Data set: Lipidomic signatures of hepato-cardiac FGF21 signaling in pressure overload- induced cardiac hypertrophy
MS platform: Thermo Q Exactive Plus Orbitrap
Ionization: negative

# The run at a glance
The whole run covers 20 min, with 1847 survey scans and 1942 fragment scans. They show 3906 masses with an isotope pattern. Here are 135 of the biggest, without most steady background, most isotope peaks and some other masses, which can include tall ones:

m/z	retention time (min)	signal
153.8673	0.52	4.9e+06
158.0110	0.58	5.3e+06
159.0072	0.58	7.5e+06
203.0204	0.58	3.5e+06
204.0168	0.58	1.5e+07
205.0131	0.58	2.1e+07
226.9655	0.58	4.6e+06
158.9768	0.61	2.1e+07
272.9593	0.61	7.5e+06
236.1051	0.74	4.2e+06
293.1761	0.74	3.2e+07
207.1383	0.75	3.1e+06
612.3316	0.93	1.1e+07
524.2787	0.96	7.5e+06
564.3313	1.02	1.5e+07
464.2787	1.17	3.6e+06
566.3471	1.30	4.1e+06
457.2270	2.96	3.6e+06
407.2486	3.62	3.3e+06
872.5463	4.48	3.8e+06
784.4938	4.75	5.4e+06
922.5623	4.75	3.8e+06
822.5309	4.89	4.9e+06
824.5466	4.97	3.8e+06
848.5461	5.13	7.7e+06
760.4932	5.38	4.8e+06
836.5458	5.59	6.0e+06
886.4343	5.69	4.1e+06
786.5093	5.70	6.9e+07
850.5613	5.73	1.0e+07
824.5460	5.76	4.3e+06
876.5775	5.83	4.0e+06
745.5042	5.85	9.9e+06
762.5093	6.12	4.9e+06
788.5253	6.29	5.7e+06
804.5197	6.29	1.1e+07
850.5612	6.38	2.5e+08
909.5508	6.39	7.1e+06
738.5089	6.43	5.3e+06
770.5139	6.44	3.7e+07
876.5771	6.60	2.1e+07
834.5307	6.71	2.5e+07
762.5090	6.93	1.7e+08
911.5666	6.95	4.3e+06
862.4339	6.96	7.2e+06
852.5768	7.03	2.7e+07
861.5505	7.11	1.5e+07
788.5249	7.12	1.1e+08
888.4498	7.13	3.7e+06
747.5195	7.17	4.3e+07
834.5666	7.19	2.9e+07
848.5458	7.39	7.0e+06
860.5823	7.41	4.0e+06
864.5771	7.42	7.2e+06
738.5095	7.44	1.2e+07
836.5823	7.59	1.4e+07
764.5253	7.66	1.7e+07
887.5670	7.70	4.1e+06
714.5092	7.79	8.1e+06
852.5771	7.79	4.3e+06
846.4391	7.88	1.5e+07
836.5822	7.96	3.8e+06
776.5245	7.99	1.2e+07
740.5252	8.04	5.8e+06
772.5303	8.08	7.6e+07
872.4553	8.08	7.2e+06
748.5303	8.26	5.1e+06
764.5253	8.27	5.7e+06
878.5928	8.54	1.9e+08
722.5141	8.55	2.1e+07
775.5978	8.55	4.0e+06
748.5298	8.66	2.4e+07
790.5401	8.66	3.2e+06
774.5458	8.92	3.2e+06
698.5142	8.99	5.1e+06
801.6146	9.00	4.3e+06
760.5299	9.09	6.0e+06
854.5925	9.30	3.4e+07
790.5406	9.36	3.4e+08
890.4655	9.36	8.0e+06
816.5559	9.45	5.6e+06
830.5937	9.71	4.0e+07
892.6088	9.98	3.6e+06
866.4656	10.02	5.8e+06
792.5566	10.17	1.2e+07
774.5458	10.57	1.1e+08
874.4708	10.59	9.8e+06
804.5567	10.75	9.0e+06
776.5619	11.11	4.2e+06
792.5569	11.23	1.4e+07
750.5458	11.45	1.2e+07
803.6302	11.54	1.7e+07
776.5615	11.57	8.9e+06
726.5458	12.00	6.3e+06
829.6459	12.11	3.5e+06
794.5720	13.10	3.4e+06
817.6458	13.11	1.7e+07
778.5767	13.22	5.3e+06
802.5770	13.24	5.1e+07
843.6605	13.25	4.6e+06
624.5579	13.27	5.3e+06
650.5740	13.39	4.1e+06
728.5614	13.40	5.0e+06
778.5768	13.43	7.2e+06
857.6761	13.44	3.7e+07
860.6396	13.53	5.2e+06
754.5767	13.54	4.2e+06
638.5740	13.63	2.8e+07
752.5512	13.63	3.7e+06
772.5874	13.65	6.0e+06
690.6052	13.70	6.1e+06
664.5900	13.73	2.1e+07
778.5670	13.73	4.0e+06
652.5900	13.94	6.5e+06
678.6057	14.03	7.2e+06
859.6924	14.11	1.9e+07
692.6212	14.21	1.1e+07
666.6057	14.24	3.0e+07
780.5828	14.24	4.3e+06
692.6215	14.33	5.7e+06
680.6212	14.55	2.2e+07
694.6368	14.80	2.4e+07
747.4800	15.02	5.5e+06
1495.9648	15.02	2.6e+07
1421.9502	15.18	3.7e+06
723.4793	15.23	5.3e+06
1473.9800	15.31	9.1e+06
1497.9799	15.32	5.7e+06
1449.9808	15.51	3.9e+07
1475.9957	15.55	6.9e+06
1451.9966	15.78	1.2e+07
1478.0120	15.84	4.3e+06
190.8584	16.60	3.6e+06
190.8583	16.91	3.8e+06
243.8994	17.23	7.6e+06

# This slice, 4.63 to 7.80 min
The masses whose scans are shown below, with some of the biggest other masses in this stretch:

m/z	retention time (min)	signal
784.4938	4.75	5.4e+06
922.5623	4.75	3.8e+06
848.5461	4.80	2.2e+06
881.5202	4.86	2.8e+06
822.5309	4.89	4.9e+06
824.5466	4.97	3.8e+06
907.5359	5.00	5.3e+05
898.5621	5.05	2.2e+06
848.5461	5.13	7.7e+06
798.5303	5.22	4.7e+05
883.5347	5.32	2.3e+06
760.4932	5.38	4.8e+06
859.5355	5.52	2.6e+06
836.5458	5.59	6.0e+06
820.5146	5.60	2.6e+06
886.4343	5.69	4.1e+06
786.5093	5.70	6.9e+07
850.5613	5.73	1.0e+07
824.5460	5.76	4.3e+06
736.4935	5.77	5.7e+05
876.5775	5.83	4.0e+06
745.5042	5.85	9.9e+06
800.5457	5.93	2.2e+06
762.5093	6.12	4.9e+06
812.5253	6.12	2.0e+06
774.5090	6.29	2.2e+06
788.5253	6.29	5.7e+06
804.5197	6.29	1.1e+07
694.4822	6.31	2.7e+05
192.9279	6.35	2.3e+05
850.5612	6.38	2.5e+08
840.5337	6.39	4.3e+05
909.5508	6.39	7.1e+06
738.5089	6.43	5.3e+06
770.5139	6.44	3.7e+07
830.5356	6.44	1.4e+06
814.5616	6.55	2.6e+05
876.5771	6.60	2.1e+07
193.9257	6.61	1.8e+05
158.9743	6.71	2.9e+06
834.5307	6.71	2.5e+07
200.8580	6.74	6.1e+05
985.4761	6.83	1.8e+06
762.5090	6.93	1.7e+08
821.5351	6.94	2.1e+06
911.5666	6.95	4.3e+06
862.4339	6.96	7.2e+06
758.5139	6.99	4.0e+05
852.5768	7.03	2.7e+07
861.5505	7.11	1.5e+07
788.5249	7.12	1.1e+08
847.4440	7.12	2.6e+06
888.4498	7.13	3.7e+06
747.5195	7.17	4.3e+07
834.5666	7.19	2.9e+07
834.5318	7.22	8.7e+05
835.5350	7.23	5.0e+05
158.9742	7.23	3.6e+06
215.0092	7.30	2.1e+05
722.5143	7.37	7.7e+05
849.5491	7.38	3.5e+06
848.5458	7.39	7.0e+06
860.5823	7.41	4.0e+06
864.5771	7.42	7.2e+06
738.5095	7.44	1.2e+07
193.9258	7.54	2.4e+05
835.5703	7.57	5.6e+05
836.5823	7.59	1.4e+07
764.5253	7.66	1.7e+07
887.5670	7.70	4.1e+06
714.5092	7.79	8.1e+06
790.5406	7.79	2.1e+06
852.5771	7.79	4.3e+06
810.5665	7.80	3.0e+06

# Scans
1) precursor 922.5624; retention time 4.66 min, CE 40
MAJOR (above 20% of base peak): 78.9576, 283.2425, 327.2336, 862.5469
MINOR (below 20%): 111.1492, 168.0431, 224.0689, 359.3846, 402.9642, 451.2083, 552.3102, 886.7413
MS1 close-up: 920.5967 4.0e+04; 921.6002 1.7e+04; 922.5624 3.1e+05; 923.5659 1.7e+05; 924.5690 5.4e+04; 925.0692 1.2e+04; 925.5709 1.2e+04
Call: Lipid PC 44:12 (C52H80NO8P, [M+HCOO]-); chains and positions are not fixed. (p = 0.91).
Annotated peaks: m/z 168.0431 C4H11NO4P- | m/z 224.0689 C7H15NO5P- | m/z 283.2425 C21H31- | m/z 327.2336 C22H31O2-

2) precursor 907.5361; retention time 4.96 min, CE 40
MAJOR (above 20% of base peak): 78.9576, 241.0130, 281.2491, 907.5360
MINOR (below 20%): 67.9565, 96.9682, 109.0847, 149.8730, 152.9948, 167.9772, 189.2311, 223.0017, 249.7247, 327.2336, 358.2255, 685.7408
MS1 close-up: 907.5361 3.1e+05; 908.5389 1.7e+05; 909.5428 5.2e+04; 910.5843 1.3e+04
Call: The fragments point to phosphatidylinositol: PI 18:1_22:6, C49H81O13P, [M-H]-. Double-bond positions are not determined.
Annotated peaks: m/z 152.9948 C3H6O5P- | m/z 223.0017 C6H8O7P- | m/z 281.2491 C18H33O2- | m/z 327.2336 C22H31O2- | m/z 907.5360 precursor

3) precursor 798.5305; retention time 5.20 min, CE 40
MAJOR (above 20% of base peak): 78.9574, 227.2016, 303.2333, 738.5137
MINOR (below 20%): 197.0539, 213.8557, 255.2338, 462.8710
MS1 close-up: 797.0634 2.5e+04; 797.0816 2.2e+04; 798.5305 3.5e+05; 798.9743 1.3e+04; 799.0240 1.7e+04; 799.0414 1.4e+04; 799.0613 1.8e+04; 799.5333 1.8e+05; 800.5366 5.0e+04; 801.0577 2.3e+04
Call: Likely formula C42H76NO8P ([M+HCOO]-, ion C43H77NO10P-). (p = 0.98).
Annotated peaks: m/z 227.2016 C14H27O2- | m/z 303.2333 C20H31O2-

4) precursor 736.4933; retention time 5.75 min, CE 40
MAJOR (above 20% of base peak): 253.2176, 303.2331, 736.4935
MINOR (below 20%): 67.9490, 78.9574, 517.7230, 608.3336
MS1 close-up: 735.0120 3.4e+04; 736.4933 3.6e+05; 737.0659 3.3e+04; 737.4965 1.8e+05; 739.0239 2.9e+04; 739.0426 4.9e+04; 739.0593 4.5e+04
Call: Likely formula C41H72NO8P ([M-H]-, ion C41H71NO8P-). (p = 0.98). Class: Glycerophospholipids.
Annotated peaks: m/z 253.2176 C16H29O2- | m/z 303.2331 C20H31O2- | m/z 608.3336 C32H51NO8P- | m/z 736.4935 precursor

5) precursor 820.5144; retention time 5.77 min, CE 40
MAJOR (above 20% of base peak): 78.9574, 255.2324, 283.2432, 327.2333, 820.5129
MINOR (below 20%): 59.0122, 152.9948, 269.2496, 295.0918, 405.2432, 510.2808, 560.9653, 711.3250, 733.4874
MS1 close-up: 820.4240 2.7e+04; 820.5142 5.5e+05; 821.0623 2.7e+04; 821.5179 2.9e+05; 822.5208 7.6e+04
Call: Lipid PS 39:6 (C45H76NO10P, [M-H]-); chains and positions are not fixed. (p = 0.96).
Annotated peaks: m/z 152.9948 C3H6O5P- | m/z 255.2324 C16H31O2- | m/z 283.2432 C21H31- | m/z 327.2333 C22H31O2- | m/z 405.2432 C27H33O3- | m/z 820.5129 precursor

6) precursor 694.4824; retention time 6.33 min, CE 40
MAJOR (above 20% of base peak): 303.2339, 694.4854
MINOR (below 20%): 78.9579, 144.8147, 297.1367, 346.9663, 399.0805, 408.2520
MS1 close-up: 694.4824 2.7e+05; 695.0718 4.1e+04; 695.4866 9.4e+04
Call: Likely formula C39H70NO7P ([M-H]-, ion C39H69NO7P-). (p = 0.97). Class: Glycerophospholipids.
Annotated peaks: m/z 408.2520 C19H39NO6P- | m/z 694.4854 precursor

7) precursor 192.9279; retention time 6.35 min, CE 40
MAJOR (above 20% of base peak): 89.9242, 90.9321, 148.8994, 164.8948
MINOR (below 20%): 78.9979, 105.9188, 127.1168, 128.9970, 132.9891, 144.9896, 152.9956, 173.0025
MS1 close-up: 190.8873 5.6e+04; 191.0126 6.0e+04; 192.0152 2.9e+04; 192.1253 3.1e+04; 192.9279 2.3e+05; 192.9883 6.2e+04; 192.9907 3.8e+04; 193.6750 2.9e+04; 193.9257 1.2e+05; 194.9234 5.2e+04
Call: Reads as inorganic or metal-containing ion. (p = 0.80)

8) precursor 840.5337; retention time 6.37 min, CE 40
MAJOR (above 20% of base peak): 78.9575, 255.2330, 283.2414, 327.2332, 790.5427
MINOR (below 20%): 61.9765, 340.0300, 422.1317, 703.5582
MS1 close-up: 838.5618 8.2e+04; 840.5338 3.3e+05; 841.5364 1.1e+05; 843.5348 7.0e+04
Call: Tentative composition C46H80ClNO8P-. (p = 0.65).
Annotated peaks: m/z 255.2330 C16H31O2- | m/z 327.2332 C22H31O2-

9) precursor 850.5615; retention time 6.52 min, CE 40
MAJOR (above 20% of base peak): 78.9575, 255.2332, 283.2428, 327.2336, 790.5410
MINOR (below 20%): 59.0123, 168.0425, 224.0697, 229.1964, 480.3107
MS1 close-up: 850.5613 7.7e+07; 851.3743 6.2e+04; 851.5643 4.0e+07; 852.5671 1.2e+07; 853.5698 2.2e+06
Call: phosphatidylcholine; PC 16:0_22:6; C46H80NO8P; [M+HCOO]-. Double-bond positions are not determined.
Annotated peaks: m/z 168.0425 C4H11NO4P- | m/z 224.0697 C7H15NO5P- | m/z 255.2332 C16H31O2- | m/z 283.2428 C21H31- | m/z 327.2336 C22H31O2- | m/z 480.3107 C30H42NO4-

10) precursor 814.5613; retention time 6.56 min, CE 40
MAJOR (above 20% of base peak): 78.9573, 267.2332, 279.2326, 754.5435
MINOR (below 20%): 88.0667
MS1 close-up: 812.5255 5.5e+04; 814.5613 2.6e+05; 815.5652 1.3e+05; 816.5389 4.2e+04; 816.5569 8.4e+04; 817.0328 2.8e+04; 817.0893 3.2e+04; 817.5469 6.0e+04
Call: Likely formula C43H80NO8P ([M+HCOO]-, ion C44H81NO10P-). (p = 0.98). Class: Glycerophospholipids.
Annotated peaks: m/z 267.2332 C17H31O2- | m/z 279.2326 C18H31O2-

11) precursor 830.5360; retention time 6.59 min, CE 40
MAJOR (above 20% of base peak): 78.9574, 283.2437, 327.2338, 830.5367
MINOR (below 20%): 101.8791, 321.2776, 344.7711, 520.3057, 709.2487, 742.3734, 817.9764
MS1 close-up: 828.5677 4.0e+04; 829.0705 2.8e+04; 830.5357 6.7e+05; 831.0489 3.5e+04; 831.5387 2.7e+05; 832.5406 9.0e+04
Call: A weak lead: PS O-41:8, C47H78NO9P, [M-H]-. A better scan would help confirm this. (p = 0.67).
Annotated peaks: m/z 283.2437 C21H31- | m/z 520.3057 C32H42NO5- | m/z 830.5367 precursor

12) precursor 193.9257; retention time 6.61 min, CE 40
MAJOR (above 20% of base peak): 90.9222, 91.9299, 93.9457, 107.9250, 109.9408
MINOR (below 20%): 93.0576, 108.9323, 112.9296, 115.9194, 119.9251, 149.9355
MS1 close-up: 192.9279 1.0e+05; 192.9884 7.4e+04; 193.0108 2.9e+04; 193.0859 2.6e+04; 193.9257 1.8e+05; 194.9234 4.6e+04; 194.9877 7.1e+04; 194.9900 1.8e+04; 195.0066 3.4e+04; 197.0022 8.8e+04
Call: Reads as inorganic or metal-containing ion. (p = 0.80)

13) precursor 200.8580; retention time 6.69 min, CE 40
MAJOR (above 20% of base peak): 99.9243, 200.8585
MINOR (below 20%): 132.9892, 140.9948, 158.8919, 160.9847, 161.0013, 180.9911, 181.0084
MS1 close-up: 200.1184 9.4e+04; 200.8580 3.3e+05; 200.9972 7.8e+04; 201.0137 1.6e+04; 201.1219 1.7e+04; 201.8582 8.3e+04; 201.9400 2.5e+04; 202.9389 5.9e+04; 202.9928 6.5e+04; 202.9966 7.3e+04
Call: Reads as inorganic or metal-containing ion. (p = 0.80)

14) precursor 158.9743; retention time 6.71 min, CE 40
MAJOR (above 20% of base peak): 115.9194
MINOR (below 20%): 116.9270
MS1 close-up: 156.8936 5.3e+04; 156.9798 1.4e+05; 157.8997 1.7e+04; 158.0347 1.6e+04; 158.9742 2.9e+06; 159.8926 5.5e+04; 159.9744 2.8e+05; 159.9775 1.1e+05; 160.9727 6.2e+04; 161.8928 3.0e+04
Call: Reads as inorganic or metal-containing ion. (p = 0.80)

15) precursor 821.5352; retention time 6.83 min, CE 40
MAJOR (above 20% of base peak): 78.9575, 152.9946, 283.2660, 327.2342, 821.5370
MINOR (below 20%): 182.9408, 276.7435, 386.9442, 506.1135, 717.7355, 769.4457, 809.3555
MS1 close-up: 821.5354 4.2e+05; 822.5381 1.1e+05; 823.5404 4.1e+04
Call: The ion is C46H78O10P-. A better scan would help confirm this.

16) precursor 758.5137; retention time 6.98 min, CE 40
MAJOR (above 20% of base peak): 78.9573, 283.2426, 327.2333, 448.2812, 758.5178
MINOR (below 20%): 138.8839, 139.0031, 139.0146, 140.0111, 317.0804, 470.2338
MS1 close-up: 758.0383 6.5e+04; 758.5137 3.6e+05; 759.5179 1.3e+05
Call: Likely formula C44H74NO7P ([M-H]-, ion C44H73NO7P-). (p = 0.89). Class: Glycerophospholipids.
Annotated peaks: m/z 140.0111 C2H7NO4P- | m/z 283.2426 C21H31- | m/z 327.2333 C22H31O2- | m/z 758.5178 precursor

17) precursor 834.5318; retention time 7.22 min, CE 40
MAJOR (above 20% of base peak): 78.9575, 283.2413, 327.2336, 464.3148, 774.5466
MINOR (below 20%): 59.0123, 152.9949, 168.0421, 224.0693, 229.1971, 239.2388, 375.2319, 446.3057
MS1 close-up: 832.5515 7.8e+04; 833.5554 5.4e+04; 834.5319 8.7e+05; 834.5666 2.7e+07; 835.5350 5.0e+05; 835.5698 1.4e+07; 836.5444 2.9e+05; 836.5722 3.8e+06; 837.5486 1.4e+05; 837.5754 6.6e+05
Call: The ion is C46H77NO10P-. The spectrum may be mixed.

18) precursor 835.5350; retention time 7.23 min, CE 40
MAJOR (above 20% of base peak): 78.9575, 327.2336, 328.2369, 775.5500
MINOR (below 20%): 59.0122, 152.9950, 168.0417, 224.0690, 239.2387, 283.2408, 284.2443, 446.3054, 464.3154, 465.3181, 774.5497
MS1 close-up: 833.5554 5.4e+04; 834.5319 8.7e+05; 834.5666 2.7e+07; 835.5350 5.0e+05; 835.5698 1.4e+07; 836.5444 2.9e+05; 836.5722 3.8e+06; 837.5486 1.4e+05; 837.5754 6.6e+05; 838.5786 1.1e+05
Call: The ion is C46H77NO10P-. The selected precursor is its M+1 isotope peak. The spectrum may be mixed.

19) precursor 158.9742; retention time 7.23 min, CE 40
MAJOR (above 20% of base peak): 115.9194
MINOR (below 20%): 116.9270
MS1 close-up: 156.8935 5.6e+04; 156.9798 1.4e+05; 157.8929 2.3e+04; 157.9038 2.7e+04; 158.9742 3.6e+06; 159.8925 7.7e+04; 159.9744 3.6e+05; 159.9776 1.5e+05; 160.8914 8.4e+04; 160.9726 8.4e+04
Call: Reads as inorganic or metal-containing ion. (p = 0.80)

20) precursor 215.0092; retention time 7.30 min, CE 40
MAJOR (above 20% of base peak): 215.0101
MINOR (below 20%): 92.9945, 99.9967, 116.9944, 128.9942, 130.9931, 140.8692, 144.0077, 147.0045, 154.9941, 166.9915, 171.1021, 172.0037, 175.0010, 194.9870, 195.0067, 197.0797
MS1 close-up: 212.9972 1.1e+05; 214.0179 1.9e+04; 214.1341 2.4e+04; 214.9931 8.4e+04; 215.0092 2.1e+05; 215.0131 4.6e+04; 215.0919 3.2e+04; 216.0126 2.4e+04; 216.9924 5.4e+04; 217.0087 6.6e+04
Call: Losses from the precursor: HNCO to 172.0037.

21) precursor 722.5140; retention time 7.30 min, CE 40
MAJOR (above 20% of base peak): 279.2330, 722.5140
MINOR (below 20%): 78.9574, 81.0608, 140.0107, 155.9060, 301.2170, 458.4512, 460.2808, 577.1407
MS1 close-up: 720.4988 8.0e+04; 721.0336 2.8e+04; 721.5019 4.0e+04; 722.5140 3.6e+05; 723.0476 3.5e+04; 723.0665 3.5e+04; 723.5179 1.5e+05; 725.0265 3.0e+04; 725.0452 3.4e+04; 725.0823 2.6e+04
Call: Likely formula C41H74NO7P ([M-H]-, ion C41H73NO7P-). (p = 0.99).
Annotated peaks: m/z 279.2330 C18H31O2- | m/z 301.2170 C20H29O2- | m/z 722.5140 precursor

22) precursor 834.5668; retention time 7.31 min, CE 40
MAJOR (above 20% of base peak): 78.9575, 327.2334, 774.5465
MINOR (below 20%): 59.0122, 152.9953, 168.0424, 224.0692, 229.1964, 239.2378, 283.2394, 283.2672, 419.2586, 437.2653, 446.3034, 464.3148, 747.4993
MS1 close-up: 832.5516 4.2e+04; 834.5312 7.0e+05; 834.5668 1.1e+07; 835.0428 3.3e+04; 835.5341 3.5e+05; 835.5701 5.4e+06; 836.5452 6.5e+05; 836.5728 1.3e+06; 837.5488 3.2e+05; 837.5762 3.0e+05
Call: Probably PC O-38:7, C46H80NO7P, as [M+HCOO]-.

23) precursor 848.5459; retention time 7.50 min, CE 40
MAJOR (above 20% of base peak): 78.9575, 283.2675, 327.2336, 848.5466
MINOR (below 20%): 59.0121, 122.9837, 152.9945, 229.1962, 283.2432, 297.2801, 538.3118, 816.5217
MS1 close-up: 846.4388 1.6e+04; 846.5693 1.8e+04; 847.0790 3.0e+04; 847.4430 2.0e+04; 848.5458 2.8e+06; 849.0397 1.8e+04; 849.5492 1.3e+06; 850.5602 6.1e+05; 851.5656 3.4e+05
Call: Likely formula C45H76NO8P ([M+CH3COO]-, ion C47H79NO10P-). (p = 0.75).
Annotated peaks: m/z 283.2432 C21H31- | m/z 848.5466 precursor

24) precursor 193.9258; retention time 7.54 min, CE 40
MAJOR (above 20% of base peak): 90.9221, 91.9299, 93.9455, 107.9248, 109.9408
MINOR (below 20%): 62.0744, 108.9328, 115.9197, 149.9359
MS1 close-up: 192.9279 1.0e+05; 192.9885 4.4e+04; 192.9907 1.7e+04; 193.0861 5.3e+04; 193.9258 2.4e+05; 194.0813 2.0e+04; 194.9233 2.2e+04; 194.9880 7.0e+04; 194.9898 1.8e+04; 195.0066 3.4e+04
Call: Reads as inorganic or metal-containing ion. (p = 0.80)

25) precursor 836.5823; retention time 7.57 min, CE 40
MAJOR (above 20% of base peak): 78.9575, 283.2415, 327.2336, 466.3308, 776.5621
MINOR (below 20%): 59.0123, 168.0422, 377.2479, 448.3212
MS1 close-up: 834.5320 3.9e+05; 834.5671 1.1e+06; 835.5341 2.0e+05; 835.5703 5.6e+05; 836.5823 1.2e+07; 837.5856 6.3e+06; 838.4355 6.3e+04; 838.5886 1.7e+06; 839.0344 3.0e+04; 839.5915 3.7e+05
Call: The ion is C47H83NO9P-.

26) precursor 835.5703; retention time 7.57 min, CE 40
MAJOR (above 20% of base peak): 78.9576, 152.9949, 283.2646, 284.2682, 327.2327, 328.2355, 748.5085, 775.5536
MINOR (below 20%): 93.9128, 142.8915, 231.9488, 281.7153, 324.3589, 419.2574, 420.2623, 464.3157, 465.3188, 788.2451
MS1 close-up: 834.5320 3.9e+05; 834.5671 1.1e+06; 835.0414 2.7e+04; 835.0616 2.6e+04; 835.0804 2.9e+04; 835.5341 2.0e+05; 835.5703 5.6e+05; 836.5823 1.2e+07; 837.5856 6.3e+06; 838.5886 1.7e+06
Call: Probably PC O-38:7, C46H80NO7P, as [M+HCOO]-. The selected precursor is its M+1 isotope peak. (p = 0.71)

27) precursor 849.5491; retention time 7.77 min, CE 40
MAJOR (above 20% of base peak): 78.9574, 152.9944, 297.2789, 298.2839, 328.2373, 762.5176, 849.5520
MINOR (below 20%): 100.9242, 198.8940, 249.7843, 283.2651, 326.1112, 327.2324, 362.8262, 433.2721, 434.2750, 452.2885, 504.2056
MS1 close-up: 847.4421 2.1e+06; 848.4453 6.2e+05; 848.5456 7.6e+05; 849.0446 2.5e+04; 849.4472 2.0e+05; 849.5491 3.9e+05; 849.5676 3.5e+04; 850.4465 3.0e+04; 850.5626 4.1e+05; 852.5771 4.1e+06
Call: The ion is C47H79NO10P-. The selected precursor is its M+1 isotope peak.

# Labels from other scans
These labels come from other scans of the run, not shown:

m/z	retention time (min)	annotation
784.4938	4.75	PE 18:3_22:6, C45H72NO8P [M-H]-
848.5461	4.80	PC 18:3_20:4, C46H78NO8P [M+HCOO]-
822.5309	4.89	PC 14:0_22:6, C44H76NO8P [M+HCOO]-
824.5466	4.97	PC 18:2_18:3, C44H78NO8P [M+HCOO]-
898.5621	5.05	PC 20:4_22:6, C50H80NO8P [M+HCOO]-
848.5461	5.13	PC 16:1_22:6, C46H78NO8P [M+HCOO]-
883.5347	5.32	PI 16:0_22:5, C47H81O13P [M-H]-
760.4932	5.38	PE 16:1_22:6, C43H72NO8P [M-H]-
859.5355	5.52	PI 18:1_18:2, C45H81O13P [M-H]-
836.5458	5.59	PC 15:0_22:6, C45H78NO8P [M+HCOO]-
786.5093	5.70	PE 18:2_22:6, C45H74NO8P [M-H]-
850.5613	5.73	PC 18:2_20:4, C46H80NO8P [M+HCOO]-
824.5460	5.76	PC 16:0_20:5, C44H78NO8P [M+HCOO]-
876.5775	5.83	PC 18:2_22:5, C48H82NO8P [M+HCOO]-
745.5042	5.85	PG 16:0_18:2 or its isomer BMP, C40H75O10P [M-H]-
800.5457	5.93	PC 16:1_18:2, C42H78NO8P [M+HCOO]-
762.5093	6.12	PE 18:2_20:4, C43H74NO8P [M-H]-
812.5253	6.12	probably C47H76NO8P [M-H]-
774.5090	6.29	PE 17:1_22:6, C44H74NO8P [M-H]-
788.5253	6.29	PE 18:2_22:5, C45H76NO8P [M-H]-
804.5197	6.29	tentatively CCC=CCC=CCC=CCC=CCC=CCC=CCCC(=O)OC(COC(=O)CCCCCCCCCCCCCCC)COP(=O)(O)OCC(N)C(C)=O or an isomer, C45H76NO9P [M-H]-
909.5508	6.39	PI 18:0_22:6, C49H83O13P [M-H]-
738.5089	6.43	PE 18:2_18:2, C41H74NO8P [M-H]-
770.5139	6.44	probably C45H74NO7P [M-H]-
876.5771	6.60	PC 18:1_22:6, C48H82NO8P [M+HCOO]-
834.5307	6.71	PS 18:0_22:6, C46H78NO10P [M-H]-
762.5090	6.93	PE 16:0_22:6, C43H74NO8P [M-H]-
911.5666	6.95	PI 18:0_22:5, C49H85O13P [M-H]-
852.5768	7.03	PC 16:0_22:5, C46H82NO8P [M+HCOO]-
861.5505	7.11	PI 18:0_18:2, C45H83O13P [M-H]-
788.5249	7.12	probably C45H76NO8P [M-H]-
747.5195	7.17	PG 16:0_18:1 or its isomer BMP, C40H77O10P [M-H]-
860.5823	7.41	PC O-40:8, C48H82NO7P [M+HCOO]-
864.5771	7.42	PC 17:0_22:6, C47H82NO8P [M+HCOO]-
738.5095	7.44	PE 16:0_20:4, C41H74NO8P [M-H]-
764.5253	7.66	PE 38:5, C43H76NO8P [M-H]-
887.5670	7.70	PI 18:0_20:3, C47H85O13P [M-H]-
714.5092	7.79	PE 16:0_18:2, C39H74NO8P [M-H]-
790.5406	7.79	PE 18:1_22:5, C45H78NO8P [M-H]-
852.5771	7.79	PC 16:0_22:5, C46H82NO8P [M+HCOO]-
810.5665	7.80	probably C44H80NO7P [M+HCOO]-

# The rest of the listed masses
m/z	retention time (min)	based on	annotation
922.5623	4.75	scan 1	PC 44:12, C52H80NO8P [M+HCOO]-
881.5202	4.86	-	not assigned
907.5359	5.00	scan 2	PI 18:1_22:6, C49H81O13P [M-H]-
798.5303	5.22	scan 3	probably C42H76NO8P [M+HCOO]-
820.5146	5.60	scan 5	PS 39:6, C45H76NO10P [M-H]-
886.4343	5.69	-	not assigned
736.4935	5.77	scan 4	probably C41H72NO8P [M-H]-
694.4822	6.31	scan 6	probably C39H70NO7P [M-H]-
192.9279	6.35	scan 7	probably an inorganic or metal-containing ion
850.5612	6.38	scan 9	PC 16:0_22:6, C46H80NO8P [M+HCOO]-
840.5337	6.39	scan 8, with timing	probably [M+Cl]- of the molecule that gives 850.5612 (PC 16:0_22:6)
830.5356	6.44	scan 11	tentatively PS O-41:8, C47H78NO9P [M-H]-
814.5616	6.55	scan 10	probably C43H80NO8P [M+HCOO]-
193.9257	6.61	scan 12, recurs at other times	probably an inorganic or metal-containing ion (perhaps background, or a peak's tail)
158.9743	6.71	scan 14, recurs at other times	probably an inorganic or metal-containing ion (perhaps background, or a peak's tail)
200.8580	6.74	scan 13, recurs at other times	probably an inorganic or metal-containing ion (perhaps background, or a peak's tail)
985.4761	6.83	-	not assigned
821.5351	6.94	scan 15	probably C46H78O10P-
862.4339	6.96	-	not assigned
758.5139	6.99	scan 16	probably C44H74NO7P [M-H]-
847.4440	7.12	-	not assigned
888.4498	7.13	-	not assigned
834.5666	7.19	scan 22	likely PC O-38:7, C46H80NO7P [M+HCOO]-
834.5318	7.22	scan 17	probably C46H77NO10P- (the spectrum may be mixed)
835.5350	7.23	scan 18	perhaps an isotope peak of C46H77NO10P-
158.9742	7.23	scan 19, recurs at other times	probably an inorganic or metal-containing ion (perhaps background, or a peak's tail)
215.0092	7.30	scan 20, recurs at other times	not assigned (perhaps background, or a peak's tail)
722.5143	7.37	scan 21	probably C41H74NO7P [M-H]-
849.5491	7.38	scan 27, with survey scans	probably an isotope peak of 848.5458
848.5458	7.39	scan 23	probably C45H76NO8P [M+CH3COO]-
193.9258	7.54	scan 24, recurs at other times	probably an inorganic or metal-containing ion (perhaps background, or a peak's tail)
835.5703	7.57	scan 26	perhaps an isotope peak of C47H81NO9P-
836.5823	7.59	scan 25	probably C47H83NO9P-

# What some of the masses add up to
- At 6.38 min, 2 masses probably come from one molecule, PC 16:0_22:6 (C46H80NO8P): 850.5612 [M+HCOO]- and 840.5337 [M+Cl]-.